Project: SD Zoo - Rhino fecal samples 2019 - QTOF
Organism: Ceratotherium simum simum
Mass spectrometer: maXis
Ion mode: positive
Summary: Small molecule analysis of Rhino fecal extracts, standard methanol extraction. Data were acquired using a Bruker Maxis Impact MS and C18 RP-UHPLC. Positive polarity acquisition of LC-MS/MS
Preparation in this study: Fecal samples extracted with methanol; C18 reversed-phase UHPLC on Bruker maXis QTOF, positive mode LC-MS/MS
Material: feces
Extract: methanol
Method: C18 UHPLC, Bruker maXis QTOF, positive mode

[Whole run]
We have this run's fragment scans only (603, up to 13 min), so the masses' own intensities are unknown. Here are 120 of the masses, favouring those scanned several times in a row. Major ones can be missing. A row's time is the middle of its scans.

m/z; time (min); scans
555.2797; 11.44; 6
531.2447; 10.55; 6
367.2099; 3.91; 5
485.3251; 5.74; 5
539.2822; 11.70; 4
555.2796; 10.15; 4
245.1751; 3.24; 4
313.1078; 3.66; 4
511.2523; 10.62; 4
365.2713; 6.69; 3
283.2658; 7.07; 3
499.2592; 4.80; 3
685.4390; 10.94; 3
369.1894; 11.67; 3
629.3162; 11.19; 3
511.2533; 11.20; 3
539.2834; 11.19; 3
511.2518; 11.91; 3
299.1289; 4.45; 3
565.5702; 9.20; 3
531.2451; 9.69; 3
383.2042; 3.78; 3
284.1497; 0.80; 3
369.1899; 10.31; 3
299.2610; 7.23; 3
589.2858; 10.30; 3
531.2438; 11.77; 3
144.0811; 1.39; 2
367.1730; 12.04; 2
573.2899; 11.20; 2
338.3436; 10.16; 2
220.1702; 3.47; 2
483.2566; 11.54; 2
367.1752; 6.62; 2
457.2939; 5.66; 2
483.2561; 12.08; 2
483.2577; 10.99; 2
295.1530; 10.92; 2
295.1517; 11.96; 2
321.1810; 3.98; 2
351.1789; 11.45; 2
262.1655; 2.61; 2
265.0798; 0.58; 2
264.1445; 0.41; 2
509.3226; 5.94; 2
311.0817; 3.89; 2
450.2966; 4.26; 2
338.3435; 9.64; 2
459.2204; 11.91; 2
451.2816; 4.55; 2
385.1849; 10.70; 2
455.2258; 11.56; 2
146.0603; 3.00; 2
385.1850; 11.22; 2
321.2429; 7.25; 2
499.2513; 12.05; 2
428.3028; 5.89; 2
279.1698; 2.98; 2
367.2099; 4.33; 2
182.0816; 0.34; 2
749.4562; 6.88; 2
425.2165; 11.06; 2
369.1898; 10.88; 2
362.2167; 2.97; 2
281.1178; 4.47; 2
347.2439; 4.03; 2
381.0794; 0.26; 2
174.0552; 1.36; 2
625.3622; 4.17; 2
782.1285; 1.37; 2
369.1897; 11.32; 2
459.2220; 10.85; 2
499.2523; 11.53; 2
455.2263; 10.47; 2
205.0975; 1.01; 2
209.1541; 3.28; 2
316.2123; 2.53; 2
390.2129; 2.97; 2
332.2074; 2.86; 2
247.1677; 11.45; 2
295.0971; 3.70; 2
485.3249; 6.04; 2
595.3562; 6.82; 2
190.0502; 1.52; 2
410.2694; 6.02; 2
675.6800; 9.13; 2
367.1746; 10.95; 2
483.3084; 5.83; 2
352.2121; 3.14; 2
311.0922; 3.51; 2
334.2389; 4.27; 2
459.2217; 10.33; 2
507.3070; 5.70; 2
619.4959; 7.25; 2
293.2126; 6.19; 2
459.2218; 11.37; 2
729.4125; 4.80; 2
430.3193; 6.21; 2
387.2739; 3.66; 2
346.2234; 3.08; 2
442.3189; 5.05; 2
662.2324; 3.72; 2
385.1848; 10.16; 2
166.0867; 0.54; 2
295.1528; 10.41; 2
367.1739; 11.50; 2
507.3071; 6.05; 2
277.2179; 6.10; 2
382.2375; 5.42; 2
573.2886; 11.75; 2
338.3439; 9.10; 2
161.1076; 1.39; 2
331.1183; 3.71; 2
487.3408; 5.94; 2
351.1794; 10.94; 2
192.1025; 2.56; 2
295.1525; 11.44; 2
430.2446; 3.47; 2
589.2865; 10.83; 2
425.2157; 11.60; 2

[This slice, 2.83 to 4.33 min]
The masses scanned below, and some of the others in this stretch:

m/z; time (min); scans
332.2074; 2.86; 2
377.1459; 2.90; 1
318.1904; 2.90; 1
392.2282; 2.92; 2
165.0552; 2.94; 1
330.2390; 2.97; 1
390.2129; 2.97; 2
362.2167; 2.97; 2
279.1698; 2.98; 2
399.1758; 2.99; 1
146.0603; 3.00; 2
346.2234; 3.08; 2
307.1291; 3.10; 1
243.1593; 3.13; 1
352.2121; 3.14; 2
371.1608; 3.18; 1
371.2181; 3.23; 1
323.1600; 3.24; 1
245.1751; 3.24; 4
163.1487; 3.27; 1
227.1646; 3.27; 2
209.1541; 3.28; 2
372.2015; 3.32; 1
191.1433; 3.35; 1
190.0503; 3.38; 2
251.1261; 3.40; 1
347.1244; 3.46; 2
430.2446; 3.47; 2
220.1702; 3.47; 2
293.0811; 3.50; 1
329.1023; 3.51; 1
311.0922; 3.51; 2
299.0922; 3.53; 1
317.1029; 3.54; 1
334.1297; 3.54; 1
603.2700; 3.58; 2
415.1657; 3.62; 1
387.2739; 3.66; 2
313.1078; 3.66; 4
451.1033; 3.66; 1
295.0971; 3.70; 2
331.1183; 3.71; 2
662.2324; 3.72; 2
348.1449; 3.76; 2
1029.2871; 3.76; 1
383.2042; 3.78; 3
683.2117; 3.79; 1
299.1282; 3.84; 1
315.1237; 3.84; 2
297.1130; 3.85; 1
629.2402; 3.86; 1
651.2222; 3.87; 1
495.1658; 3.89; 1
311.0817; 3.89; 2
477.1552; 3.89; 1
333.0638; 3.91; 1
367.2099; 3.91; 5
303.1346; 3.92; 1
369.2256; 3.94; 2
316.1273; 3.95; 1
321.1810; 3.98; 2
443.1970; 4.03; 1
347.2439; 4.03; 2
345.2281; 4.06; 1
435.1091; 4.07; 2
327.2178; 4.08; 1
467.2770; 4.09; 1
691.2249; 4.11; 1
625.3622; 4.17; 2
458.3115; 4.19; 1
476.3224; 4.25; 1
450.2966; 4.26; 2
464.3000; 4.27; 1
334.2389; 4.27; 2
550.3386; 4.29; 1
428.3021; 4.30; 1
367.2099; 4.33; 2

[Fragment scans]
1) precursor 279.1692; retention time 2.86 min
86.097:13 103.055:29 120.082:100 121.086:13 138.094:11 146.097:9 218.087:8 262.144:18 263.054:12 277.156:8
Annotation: Tentatively Phenylalanylisoleucine, CCC(C)C(NC(=O)C(N)Cc1ccccc1)C(=O)O or a related isomer (C15H22N2O3, [M+H]+). Confidence 0.51. Likely class: Carboxylic acids and derivatives.
Peak formulas, by exact mass: 86.097 C5H12N+; 103.055 C8H7+; 120.082 C8H10N+; 146.097 C10H12N+; 262.144 C15H20NO3+ (NH3 lost)

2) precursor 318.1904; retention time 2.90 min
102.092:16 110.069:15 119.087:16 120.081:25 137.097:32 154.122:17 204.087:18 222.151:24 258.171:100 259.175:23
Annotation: Likely formula C15H27NO6 ([M+H]+, ion C15H28NO6+). A better scan would help confirm this. Confidence 0.74.
Peak formulas, by exact mass: 102.092 C5H12NO+; 119.087 C9H11+; 120.081 C8H10N+; 137.097 C9H13O+; 204.087 C8H14NO5+; 222.151 C13H20NO2+; 258.171 C13H24NO4+ (C2H4O2 lost)

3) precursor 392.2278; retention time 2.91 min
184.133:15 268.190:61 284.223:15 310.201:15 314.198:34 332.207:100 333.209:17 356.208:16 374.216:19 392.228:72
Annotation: Likely formula C18H33NO8 ([M+H]+, ion C18H34NO8+). Confidence 0.90.
Peak formulas, by exact mass: 284.223 C16H30NO3+; 314.198 C16H28NO5+ (C2H6O3 lost); 332.207 C16H30NO6+ (C2H4O2 lost); 356.208 C18H30NO6+ (2 H2O lost); 392.228 C18H34NO8+ (precursor)

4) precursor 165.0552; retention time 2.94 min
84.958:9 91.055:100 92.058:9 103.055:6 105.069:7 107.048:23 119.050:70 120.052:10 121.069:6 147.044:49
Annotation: Ion formula probably C9H9O3+. This spectrum alone may not be enough to confirm it. Confidence 0.68.
Peak formulas, by exact mass: 91.055 C7H7+ (C2H2O3 lost); 103.055 C8H7+ (CH2O3 lost); 119.050 C8H7O+ (CH2O2 lost)

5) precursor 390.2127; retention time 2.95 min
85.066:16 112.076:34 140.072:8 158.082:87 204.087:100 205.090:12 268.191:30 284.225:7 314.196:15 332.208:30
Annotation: Ion formula probably C18H32NO8+. Confidence 0.53.
Peak formulas, by exact mass: 85.066 C5H9O+; 112.076 C6H10NO+; 140.072 C7H10NO2+; 158.082 C7H12NO3+; 204.087 C8H14NO5+; 268.191 C15H26NO3+; 284.225 C16H30NO3+; 314.196 C16H28NO5+ (C2H4O3 lost); 332.208 C16H30NO6+ (C2H2O2 lost)

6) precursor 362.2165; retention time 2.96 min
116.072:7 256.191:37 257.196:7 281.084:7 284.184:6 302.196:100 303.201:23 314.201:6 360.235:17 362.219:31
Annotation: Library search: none. Ranked ion formulas (unconfirmed): C17H32NO7+ 0.28. Mass differences fit C2H4O2 to 302.196. Fragments with one fitting formula: 116.072 C5H10NO2+.

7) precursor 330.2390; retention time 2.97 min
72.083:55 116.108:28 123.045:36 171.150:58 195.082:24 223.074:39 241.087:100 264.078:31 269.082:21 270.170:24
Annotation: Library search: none. No formula scored well. Fragments with one fitting formula: 116.108 C6H14NO+.

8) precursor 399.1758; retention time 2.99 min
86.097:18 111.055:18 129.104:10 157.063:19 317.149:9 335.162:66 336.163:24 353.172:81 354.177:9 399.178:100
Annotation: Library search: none. Ranked ion formulas (unconfirmed): C22H27N2O3S+ 0.63. If right, neutral C22H26N2O3S, [M+H]+. If C22H27N2O3S+: fragment formulas: 353.172 C21H25N2OS+, 335.162 C21H23N2S+, 157.063 C6H9N2O3+, 129.104 C6H13N2O+, 111.055 C5H7N2O+, 86.097 C5H12N+. Mass differences fit CH2O2 to 353.172, CH2O2 + H2O to 335.162.

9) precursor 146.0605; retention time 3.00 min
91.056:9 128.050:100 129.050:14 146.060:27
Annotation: The ion is C9H8NO+. Confidence 1.00. Likely class: Isoquinolines and derivatives.
Peak formulas, by exact mass: 128.050 C9H6N+ (H2O lost); 146.060 C9H8NO+ (precursor)

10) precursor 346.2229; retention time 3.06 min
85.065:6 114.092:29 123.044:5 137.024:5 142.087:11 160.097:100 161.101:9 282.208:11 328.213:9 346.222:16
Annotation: Ion formula probably C17H32NO6+. Confidence 0.87.
Peak formulas, by exact mass: 85.065 C5H9O+; 114.092 C6H12NO+; 137.024 C7H5O3+; 142.087 C7H12NO2+; 160.097 C7H14NO3+; 282.208 C16H28NO3+ (CH2O2 + H2O lost); 328.213 C17H30NO5+ (H2O lost); 346.222 C17H32NO6+ (precursor)

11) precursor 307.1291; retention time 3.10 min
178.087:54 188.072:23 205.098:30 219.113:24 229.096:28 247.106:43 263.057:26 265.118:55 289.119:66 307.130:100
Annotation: The ion is C15H19N2O5+. Confidence 0.98.
Peak formulas, by exact mass: 178.087 C10H12NO2+; 188.072 C11H10NO2+; 205.098 C11H13N2O2+; 229.096 C10H15NO5+•; 289.119 C15H17N2O4+ (H2O lost); 307.130 C15H19N2O5+ (precursor)

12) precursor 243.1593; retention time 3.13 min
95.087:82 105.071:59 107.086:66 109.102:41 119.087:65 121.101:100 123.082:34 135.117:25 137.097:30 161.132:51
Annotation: The ion is C13H23O4+. Confidence 0.98.
Peak formulas, by exact mass: 95.087 C7H11+; 105.071 C8H9+; 107.086 C8H11+; 109.102 C8H13+; 119.087 C9H11+; 121.101 C9H13+; 123.082 C8H11O+; 135.117 C10H15+; 137.097 C9H13O+

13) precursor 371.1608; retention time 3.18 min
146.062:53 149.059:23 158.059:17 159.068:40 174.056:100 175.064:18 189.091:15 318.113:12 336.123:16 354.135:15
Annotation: The ion is C20H23N2O5+. Confidence 0.90.
Peak formulas, by exact mass: 146.062 C9H8NO+; 159.068 C10H9NO+•; 174.056 C10H8NO2+; 175.064 C10H9NO2+•; 189.091 C12H13O2+; 318.113 C20H16NO3+ (2 H2O + NH3 lost); 336.123 C20H18NO4+ (H2O + NH3 lost); 354.135 C20H20NO5+ (NH3 lost)

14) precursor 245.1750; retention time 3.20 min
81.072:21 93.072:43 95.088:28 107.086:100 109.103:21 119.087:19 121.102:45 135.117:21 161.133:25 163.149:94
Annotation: The ion is C13H25O4+. Confidence 1.00. Likely class: Prenol lipids.
Peak formulas, by exact mass: 93.072 C7H9+; 107.086 C8H11+; 109.103 C8H13+; 119.087 C9H11+; 121.102 C9H13+; 135.117 C10H15+; 161.133 C12H17+; 163.149 C12H19+

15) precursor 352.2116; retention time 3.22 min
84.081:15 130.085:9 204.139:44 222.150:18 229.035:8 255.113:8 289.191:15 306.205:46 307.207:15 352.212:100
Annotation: Ion formula probably C19H30NO5+. Confidence 0.55.
Peak formulas, by exact mass: 84.081 C5H10N+; 204.139 C13H18NO+; 222.150 C13H20NO2+; 255.113 C12H17NO5+•; 352.212 C19H30NO5+ (precursor)

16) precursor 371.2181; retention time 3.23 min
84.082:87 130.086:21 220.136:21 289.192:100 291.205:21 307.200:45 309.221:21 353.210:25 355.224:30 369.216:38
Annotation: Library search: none. Ranked ion formulas (unconfirmed): C18H31N2O6+ 0.52. If right, neutral C18H30N2O6, [M+H]+. If C18H31N2O6+: assigned product ions: 353.210 C18H29N2O5+, 309.221 C17H29N2O3+, 289.192 C17H25N2O2+, 220.136 C13H18NO2+, 130.086 C6H12NO2+, 84.082 C5H10N+. Mass differences fit H2O to 353.210.

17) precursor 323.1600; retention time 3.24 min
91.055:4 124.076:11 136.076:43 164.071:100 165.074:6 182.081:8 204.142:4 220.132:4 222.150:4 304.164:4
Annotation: The ion is C16H23N2O5+. Confidence 0.98.
Peak formulas, by exact mass: 91.055 C7H7+; 124.076 C7H10NO+; 136.076 C8H10NO+; 164.071 C9H10NO2+; 182.081 C9H12NO3+; 222.150 C13H20NO2+

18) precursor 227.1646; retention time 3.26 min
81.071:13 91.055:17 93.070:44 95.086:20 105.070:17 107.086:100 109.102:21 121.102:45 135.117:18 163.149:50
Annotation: The ion is C13H23O3+. Confidence 1.00.
Peak formulas, by exact mass: 81.071 C6H9+; 91.055 C7H7+; 93.070 C7H9+; 95.086 C7H11+; 105.070 C8H9+; 107.086 C8H11+; 109.102 C8H13+; 121.102 C9H13+; 135.117 C10H15+ (C3H8O3 lost); 163.149 C12H19+ (CH2O2 + H2O lost)

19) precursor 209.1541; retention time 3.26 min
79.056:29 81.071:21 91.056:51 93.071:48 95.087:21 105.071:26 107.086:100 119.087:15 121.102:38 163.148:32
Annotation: The ion is C13H21O2+. Confidence 1.00.
Peak formulas, by exact mass: 79.056 C6H7+; 81.071 C6H9+; 91.056 C7H7+; 93.071 C7H9+; 95.087 C7H11+; 105.071 C8H9+; 107.086 C8H11+; 119.087 C9H11+ (C4H10O2 lost); 121.102 C9H13+ (C4H8O2 lost)

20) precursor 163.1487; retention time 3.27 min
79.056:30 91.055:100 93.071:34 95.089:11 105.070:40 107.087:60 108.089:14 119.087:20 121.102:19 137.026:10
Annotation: The ion is C12H19+. A better scan would help confirm this. Confidence 0.97.
Possible structures for C12H20O [M+H-H2O]+ (probability): 0.06 2-(6,6-dimethyl-2-bicyclo[3.1.1]hept-2-enyl)propan-2-ol, CC(C)(O)C1=CCC2CC1C2(C)C; 0.05 1-ethyl-2-methyl-5-prop-1-en-2-ylcyclohex-2-en-1-ol, C=C(C)C1CC=C(C)C(O)(CC)C1; 0.03 2-ethenyl-1,3,3-trimethylbicyclo[2.2.1]heptan-2-ol, C=CC1(O)C2(C)CCC(C2)C1(C)C; 0.86 none of these
Peak formulas, by exact mass: 91.055 C7H7+ (C5H12 lost); 93.071 C7H9+ (C5H10 lost); 105.070 C8H9+ (C4H10 lost); 107.087 C8H11+ (C4H8 lost); 119.087 C9H11+ (C3H8 lost); 121.102 C9H13+ (C3H6 lost)

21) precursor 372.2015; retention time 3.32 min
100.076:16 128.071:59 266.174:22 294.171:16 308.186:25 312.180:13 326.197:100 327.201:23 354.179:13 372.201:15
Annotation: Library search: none. No formula scored well. Mass differences fit CH2O2 to 326.197, C2H4O2 to 312.180, CH2O2 + H2O to 308.186.

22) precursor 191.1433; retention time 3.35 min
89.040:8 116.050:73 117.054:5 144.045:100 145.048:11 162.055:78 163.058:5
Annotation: Ion formula probably C13H19O+. Another ion of the same compound would help confirm this. Much of the strong signal is not assigned to this ion.

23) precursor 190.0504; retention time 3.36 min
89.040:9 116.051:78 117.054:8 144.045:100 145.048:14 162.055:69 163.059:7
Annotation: Neutral formula C10H7NO3 ([M+H]+); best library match Kynurenic acid, SMILES O=C(O)c1cc(O)c2ccccc2n1.
Peak formulas, by exact mass: 89.040 C7H5+; 116.051 C8H6N+ (C2H2O3 lost); 144.045 C9H6NO+ (CH2O2 lost); 162.055 C9H8NO2+ (CO lost)

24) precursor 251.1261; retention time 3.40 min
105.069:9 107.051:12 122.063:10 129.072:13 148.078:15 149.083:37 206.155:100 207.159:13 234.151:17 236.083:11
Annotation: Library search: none. No formula scored well.

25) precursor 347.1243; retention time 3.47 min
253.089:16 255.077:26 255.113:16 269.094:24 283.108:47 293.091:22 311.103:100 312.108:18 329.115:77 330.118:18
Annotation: Likely formula C17H18N2O6 ([M+H]+, ion C17H19N2O6+). Confidence 0.92.
Peak formulas, by exact mass: 253.089 C16H13O3+ (CH6N2O3 lost); 255.077 C14H11N2O3+ (C3H8O3 lost); 269.094 C15H13N2O3+ (C2H6O3 lost); 283.108 C16H15N2O3+ (CH2O2 + H2O lost); 293.091 C14H15NO6+•; 311.103 C17H15N2O4+ (2 H2O lost); 329.115 C17H17N2O5+ (H2O lost)

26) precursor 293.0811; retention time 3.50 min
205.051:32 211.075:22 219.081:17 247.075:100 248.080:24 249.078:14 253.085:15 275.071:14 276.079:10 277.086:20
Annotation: The ion is C18H13O4+. Confidence 1.00.
Possible structures for C18H12O4 [M+H]+ (probability): 0.06 2,3-bis(4-hydroxyphenyl)cyclohexa-2,5-diene-1,4-dione, O=C1C=CC(=O)C(c2ccc(O)cc2)=C1c1ccc(O)cc1; 0.04 4,5,9-trihydroxy-2-methylbenzo[b]fluoren-10-one, Cc1cc(O)c2c(c1)C=C1C(=O)c3c(O)cccc3C(O)=C12; 0.90 none of these
Peak formulas, by exact mass: 205.051 C11H9O4+ (C7H4 lost); 219.081 C16H11O+ (C2H2O3 lost); 247.075 C17H11O2+ (CH2O2 lost); 275.071 C18H11O3+ (H2O lost); 276.079 C18H12O3+•

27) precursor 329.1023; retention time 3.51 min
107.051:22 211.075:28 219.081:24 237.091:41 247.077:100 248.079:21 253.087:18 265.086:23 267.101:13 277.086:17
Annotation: Likely formula C18H16O6 ([M+H]+, ion C18H17O6+). Confidence 0.89.
Peak formulas, by exact mass: 107.051 C7H7O+; 219.081 C16H11O+; 237.091 C16H13O2+ (C2H4O4 lost); 247.077 C17H11O2+; 253.087 C16H13O3+ (C2H4O3 lost); 265.086 C17H13O3+ (CH2O2 + H2O lost)

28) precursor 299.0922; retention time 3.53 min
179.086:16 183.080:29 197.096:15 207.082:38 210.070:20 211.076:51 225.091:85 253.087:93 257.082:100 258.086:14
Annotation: The ion is C17H15O5+. Confidence 1.00.
Peak formulas, by exact mass: 179.086 C14H11+; 197.096 C14H13O+; 207.082 C15H11O+ (C2H4O4 lost); 210.070 C14H10O2+•; 211.076 C14H11O2+ (C3H4O3 lost); 225.091 C15H13O2+ (C2H2O3 lost); 253.087 C16H13O3+ (CH2O2 lost); 257.082 C15H13O4+ (C2H2O lost)

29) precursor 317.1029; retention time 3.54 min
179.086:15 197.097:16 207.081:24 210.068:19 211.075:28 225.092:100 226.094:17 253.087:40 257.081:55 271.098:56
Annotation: Likely formula C17H16O6 ([M+H]+, ion C17H17O6+). Confidence 0.95.
Possible structures for C17H16O6 [M+H]+ (probability): 0.08 O=C(O)Cc1cc(Cc2ccc(O)c(CC(=O)O)c2)ccc1O; 0.03 O=C(O)CCc1ccc(O)c(-c2cc(CC(=O)O)ccc2O)c1 (in silico); 0.89 none of these
Peak formulas, by exact mass: 179.086 C14H11+; 197.097 C14H13O+; 207.081 C15H11O+; 210.068 C14H10O2+•; 211.075 C14H11O2+; 225.092 C15H13O2+ (C2H4O4 lost); 253.087 C16H13O3+ (CH2O2 + H2O lost); 257.081 C15H13O4+ (C2H4O2 lost); 271.098 C16H15O4+ (CH2O2 lost)

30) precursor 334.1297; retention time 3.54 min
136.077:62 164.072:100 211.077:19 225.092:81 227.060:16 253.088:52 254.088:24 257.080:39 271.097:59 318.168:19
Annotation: Elutes with scan 29, and the two masses fit one molecule, C17H16O6, as [M+H]+ there and [M+NH4]+ here. That would make the ion C17H20NO6+.
Peak formulas, by exact mass: 164.072 C9H10NO2+; 211.077 C14H11O2+; 225.092 C15H13O2+; 227.060 C13H9NO3+•; 253.088 C16H13O3+; 271.097 C16H15O4+ (CH5NO2 lost)

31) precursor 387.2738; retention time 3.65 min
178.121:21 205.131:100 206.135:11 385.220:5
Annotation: The ion is C20H36N4NaO2+. Confidence 0.98.
Peak formulas, by exact mass: 178.121 C9H17NNaO+; 205.131 C10H18N2NaO+

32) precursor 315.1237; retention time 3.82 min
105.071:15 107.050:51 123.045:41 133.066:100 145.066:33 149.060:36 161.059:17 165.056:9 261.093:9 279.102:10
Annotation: Likely formula C18H18O5 ([M+H]+, ion C18H19O5+). Confidence 0.95. Likely class: Furanoid lignans.
Possible structures for C18H18O5 [M+H]+ (probability): 0.26 5-Hydroxyenterolactone, O=C1OCC(Cc2cccc(O)c2)C1Cc1cc(O)cc(O)c1; 0.10 4'-Hydroxyenterolactone, O=C1OCC(Cc2ccc(O)c(O)c2)C1Cc1cccc(O)c1; 0.08 4-Hydroxyenterolactone, O=C1OCC(Cc2cccc(O)c2)C1Cc1ccc(O)c(O)c1; 0.04 6'-Hydroxyenterolactone, O=C1OCC(Cc2cc(O)ccc2O)C1Cc1cccc(O)c1; 0.04 6-Hydroxyenterolactone, O=C1OCC(Cc2cccc(O)c2)C1Cc1cc(O)ccc1O; 0.48 none of these
Peak formulas, by exact mass: 105.071 C8H9+; 107.050 C7H7O+; 133.066 C9H9O+; 145.066 C10H9O+; 149.060 C9H9O2+; 165.056 C9H9O3+; 261.093 C18H13O2+ (3 H2O lost); 279.102 C18H15O3+ (2 H2O lost)

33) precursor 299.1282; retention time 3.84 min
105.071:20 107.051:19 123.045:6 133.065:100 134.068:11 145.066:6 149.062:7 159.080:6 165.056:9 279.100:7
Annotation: Likely formula C18H18O4 ([M+H]+, ion C18H19O4+). Confidence 0.90.
Possible structures for C18H18O4 [M+H]+ (probability): 0.26 Enterolactone, O=C1OCC(Cc2cccc(O)c2)C1Cc1cccc(O)c1; 0.74 none of these
Peak formulas, by exact mass: 105.071 C8H9+; 107.051 C7H7O+; 133.065 C9H9O+; 145.066 C10H9O+; 149.062 C9H9O2+; 165.056 C9H9O3+

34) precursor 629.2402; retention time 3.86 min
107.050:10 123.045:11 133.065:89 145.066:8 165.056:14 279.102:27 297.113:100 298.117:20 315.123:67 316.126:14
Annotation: Appears at about the same time as scan 32, and together they fit one molecule, C18H18O5, as [M+H]+ there and [2M+H]+ here. So this ion is probably C36H37O10+.
Peak formulas, by exact mass: 107.050 C7H7O+; 133.065 C9H9O+; 145.066 C10H9O+; 165.056 C9H9O3+; 279.102 C18H15O3+; 297.113 C18H17O4+; 315.123 C18H19O5+

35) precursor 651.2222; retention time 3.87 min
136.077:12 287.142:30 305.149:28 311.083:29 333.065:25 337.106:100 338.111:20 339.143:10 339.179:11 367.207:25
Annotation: Comes out with scan 32, and together they fit one molecule, C18H18O5, as [M+H]+ there and [2M+Na]+ here. So this ion is probably C36H36NaO10+.
Peak formulas, by exact mass: 287.142 C19H20NaO+; 333.065 C16H13O8+

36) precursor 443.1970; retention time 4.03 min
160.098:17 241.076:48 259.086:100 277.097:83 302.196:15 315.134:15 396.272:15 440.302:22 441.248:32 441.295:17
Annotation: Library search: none. No formula scored well.

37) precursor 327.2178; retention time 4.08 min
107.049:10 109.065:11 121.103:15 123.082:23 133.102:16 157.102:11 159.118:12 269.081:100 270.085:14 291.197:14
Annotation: Ion formula probably C18H31O5+. Confidence 0.78.
Peak formulas, by exact mass: 107.049 C7H7O+; 109.065 C7H9O+; 121.103 C9H13+; 123.082 C8H11O+; 133.102 C10H13+; 157.102 C12H13+; 159.118 C12H15+; 291.197 C18H27O3+ (2 H2O lost)

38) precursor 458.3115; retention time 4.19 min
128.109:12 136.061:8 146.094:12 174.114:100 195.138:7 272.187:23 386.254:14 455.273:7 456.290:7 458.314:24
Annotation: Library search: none. No formula scored well. Fragments with one fitting formula: 128.109 C7H14NO+.

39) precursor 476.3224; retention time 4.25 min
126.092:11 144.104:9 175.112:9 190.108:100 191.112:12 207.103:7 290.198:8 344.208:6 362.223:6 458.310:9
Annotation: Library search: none. No formula scored well. Fragments with one fitting formula: 144.104 C7H14NO2+.

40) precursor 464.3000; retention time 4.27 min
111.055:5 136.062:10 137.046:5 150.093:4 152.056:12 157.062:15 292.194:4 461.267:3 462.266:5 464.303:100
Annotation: Ion formula probably C26H42NO6+. A better scan would help confirm this. Confidence 0.76.
Peak formulas, by exact mass: 136.062 C4H10NO4+; 150.093 C9H12NO+; 152.056 C4H10NO5+; 292.194 C17H26NO3+; 464.303 C26H42NO6+ (precursor)

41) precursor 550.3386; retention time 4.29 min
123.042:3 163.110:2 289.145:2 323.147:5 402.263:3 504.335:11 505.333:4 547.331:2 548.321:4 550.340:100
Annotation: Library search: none. No formula scored well. Mass differences fit CH2O2 to 504.335.

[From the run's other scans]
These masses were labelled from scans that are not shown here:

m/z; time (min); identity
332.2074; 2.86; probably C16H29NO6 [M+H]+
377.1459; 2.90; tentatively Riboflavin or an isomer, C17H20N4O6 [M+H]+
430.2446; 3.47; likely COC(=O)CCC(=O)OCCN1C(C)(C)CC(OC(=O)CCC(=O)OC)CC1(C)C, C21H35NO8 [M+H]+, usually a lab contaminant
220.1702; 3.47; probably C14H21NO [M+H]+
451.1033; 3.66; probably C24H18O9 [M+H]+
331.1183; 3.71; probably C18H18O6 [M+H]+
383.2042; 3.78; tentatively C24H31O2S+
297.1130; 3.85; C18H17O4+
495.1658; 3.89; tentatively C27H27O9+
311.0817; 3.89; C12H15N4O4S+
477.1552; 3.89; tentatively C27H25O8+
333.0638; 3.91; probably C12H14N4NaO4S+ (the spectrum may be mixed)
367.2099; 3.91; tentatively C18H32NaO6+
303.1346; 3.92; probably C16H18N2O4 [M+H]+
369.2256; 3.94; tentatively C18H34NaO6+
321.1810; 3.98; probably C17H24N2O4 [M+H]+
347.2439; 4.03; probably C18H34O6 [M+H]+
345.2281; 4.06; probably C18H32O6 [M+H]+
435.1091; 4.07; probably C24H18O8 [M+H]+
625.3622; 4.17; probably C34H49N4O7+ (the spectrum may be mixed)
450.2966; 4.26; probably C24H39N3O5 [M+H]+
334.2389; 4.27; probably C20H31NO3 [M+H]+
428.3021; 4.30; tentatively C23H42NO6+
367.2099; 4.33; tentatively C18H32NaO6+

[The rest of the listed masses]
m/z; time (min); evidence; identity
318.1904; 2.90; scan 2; probably C15H27NO6 [M+H]+
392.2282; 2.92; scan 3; probably C18H33NO8 [M+H]+
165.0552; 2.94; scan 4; tentatively C9H9O3+
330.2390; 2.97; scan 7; unlabelled
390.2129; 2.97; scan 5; tentatively C18H32NO8+
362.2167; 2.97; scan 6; unlabelled
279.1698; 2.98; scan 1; tentatively Phenylalanylisoleucine or an isomer, C15H22N2O3 [M+H]+
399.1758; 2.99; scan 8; unlabelled
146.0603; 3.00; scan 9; C9H8NO+
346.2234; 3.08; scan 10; tentatively C17H32NO6+
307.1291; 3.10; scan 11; C15H19N2O5+
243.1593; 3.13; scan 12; C13H23O4+
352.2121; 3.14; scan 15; tentatively C19H30NO5+
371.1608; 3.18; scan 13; C20H23N2O5+
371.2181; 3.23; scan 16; unlabelled
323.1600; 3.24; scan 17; C16H23N2O5+
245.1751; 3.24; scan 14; C13H25O4+
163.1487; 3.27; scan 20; probably C12H19+
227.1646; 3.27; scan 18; C13H23O3+
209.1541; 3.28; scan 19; C13H21O2+
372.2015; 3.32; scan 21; unlabelled
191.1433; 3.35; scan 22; tentatively C13H19O+ (the spectrum may be mixed)
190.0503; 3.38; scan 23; putatively Kynurenic acid, C10H7NO3 [M+H]+
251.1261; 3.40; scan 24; unlabelled
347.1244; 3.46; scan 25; probably C17H18N2O6 [M+H]+
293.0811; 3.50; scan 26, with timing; probably [M+H-2H2O]+ of the molecule that gives 329.1023 (C18H16O6)
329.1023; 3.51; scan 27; probably C18H16O6 [M+H]+
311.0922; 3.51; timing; probably [M+H-H2O]+ of the molecule that gives 329.1023 (C18H16O6)
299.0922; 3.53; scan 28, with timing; probably [M+H-H2O]+ of the molecule that gives 317.1029 (C17H16O6)
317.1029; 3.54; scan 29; probably C17H16O6 [M+H]+
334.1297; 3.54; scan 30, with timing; probably [M+NH4]+ of the molecule that gives 317.1029 (C17H16O6)
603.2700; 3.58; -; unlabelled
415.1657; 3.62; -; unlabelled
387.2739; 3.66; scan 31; C20H36N4NaO2+
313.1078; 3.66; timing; probably [M+H-H2O]+ of the molecule that gives 331.1183 (C18H18O6)
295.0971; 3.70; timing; probably [M+H-2H2O]+ of the molecule that gives 331.1183 (C18H18O6)
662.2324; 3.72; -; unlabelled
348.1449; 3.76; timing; probably [M+NH4]+ of the molecule that gives 331.1183 (C18H18O6)
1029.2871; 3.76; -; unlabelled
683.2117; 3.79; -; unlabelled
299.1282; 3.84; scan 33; probably C18H18O4 [M+H]+
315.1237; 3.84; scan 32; probably C18H18O5 [M+H]+
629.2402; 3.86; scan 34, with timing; probably [2M+H]+ of the molecule that gives 315.1237 (C18H18O5)
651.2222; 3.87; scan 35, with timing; probably [2M+Na]+ of the molecule that gives 315.1237 (C18H18O5)
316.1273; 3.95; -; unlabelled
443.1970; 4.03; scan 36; unlabelled
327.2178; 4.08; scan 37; tentatively C18H31O5+
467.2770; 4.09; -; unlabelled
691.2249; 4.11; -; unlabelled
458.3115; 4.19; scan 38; unlabelled
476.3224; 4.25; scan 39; unlabelled
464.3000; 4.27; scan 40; tentatively C26H42NO6+
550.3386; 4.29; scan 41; unlabelled

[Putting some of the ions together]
- At 3.51 min, 3 masses probably come from one molecule, C18H16O6: 329.1023 [M+H]+, 311.0922 [M+H-H2O]+ and 293.0811 [M+H-2H2O]+.
- At 3.54 min, 3 masses probably come from one molecule, C17H16O6: 317.1029 [M+H]+, 334.1297 [M+NH4]+ and 299.0922 [M+H-H2O]+.
- At 3.71 min, 4 masses probably come from one molecule, C18H18O6: 331.1183 [M+H]+, 348.1449 [M+NH4]+, 313.1078 [M+H-H2O]+ and 295.0971 [M+H-2H2O]+.
- At 3.84 min, 3 masses probably come from one molecule, C18H18O5: 315.1237 [M+H]+, 629.2402 [2M+H]+ and 651.2222 [2M+Na]+.